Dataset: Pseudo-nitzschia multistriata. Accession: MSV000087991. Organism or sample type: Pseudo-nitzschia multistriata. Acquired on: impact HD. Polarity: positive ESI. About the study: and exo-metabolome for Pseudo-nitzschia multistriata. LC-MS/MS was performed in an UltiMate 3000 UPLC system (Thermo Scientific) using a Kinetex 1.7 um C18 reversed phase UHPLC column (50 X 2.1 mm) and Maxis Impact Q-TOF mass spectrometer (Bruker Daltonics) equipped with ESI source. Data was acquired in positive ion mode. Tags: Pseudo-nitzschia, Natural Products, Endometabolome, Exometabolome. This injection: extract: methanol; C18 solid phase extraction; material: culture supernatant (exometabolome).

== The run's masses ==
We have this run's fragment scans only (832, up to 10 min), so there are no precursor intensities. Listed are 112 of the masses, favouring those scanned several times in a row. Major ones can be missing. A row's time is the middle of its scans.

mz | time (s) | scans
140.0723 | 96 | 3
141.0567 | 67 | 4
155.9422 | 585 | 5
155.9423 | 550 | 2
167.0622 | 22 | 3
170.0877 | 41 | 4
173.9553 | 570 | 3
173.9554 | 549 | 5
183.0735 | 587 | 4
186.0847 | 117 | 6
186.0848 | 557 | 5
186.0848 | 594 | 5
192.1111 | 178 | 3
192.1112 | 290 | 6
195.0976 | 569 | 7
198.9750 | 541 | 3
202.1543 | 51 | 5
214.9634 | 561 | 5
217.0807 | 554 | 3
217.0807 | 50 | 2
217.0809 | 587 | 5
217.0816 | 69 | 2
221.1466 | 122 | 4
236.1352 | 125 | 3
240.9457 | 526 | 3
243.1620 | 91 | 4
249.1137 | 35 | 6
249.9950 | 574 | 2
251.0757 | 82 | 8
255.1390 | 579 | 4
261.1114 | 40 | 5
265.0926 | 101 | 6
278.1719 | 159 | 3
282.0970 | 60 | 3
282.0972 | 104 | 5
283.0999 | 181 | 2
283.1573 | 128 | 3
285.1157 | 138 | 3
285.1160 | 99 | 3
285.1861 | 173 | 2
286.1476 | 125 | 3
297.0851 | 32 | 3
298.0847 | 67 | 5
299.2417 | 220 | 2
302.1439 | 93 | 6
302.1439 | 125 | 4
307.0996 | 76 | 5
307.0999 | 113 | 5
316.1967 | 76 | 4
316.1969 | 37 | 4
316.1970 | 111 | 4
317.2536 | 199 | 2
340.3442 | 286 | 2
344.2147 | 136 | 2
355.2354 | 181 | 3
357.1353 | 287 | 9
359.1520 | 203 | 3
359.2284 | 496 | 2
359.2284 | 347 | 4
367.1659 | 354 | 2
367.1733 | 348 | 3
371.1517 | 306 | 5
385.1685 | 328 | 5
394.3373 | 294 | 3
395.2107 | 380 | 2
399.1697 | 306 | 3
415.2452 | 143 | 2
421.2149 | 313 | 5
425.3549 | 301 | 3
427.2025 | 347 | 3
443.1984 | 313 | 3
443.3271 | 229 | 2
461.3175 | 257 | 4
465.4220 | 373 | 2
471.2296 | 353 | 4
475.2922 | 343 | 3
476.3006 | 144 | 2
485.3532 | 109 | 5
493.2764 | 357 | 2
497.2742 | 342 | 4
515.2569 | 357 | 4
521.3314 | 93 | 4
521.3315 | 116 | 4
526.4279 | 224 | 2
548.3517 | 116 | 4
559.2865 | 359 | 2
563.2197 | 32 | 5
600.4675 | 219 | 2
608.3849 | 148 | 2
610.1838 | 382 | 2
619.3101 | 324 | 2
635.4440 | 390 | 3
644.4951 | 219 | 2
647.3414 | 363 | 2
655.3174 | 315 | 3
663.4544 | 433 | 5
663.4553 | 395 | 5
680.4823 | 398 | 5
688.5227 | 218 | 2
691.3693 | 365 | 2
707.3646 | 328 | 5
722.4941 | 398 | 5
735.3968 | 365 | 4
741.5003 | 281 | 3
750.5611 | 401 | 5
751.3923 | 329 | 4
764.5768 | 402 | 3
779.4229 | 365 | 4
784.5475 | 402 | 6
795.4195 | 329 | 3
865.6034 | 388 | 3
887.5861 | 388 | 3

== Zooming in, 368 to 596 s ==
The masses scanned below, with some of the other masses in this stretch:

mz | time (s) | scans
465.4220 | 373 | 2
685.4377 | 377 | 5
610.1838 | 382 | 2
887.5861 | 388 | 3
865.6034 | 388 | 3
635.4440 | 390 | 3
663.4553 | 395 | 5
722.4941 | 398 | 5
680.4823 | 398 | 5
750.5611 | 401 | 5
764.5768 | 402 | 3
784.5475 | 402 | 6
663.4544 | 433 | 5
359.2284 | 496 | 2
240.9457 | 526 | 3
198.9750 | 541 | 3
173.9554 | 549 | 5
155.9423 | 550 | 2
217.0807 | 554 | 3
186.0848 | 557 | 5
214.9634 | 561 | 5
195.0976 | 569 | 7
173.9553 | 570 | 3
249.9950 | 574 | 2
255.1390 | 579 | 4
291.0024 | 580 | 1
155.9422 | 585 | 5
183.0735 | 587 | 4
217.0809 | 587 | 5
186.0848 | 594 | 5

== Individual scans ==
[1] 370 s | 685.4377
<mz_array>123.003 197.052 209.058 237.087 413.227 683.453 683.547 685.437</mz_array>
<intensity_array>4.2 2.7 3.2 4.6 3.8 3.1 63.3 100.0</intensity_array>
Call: The ion is C42H63NaO4P+. This ion alone may not settle the call.

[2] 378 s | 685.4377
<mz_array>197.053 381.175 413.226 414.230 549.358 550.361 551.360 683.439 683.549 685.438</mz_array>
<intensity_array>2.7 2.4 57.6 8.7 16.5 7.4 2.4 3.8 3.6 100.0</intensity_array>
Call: Ion formula probably C42H63NaO4P+. This ion alone may not settle the call.

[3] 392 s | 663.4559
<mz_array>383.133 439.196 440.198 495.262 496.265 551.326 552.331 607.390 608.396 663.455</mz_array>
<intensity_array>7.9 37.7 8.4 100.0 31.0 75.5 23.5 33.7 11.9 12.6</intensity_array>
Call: The ion is C42H64O4P+. This scan alone may not settle the call.

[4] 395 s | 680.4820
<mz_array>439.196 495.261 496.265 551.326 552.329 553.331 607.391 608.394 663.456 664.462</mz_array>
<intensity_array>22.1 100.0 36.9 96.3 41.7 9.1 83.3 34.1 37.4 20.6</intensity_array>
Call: Ion formula probably C42H67NO4P+.

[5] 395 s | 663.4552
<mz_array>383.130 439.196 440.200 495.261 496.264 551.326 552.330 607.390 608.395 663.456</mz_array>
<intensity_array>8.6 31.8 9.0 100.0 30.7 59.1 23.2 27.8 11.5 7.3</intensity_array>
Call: The ion is C42H64O4P+. This scan alone may not settle the call.

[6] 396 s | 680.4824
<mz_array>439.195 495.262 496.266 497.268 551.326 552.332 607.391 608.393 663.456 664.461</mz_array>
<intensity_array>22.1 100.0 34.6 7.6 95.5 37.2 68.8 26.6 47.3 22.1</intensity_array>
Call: Ion formula probably C42H67NO4P+.

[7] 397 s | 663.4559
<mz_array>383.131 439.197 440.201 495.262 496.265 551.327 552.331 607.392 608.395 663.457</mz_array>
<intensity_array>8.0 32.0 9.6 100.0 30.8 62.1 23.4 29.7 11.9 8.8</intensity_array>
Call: The ion is C42H64O4P+. This scan alone may not settle the call.

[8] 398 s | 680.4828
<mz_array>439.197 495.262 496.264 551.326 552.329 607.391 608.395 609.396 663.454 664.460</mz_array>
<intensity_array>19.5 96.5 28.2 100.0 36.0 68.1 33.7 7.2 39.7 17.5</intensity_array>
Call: Ion formula probably C42H67NO4P+.

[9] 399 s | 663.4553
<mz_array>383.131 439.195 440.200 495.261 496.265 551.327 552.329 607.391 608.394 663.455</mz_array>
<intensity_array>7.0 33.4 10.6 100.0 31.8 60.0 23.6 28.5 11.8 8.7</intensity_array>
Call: The ion is C42H64O4P+. This scan alone may not settle the call.

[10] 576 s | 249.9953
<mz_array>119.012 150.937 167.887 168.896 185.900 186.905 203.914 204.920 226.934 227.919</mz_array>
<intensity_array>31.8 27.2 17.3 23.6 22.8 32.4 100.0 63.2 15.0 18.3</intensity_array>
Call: Likely inorganic or metal-containing ion.

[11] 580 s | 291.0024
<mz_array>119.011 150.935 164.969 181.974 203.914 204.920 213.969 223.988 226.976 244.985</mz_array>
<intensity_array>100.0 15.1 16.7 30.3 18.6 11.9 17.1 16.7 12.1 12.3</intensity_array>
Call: Likely inorganic or metal-containing ion.

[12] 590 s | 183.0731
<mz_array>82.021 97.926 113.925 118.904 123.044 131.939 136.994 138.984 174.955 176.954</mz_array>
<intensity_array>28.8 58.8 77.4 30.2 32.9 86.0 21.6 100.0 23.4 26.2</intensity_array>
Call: No confident formula. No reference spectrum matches.

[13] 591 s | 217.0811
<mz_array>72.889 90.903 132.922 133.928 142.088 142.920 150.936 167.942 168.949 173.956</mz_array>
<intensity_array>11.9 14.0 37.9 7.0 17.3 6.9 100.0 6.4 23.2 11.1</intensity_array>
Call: Likely inorganic or metal-containing ion.

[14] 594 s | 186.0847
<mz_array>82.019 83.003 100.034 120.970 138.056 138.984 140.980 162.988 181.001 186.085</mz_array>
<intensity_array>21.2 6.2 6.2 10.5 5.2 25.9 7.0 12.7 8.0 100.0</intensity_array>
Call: No confident formula. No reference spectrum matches.

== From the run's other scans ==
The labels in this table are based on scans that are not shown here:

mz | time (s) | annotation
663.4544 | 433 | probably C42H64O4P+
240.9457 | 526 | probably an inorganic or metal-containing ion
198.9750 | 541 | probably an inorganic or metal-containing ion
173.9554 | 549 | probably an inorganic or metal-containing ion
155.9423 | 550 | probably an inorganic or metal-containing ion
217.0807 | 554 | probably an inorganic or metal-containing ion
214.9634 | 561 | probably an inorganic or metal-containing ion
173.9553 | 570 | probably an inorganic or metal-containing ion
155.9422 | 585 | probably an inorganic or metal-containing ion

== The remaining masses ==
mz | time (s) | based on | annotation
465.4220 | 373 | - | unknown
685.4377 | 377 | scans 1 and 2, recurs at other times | probably C42H63NaO4P+ (perhaps background, or a peak's tail)
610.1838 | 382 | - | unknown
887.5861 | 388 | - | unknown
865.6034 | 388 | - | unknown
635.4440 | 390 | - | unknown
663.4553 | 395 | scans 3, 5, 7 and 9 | probably C42H64O4P+
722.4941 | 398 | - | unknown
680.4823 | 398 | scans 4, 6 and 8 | tentatively C42H67NO4P+
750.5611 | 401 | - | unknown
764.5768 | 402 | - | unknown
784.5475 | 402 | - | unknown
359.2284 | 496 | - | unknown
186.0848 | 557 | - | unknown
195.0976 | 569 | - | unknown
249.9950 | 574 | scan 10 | probably an inorganic or metal-containing ion
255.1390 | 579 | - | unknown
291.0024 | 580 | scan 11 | probably an inorganic or metal-containing ion
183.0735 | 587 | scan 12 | unknown
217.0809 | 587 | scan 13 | probably an inorganic or metal-containing ion
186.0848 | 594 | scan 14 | unknown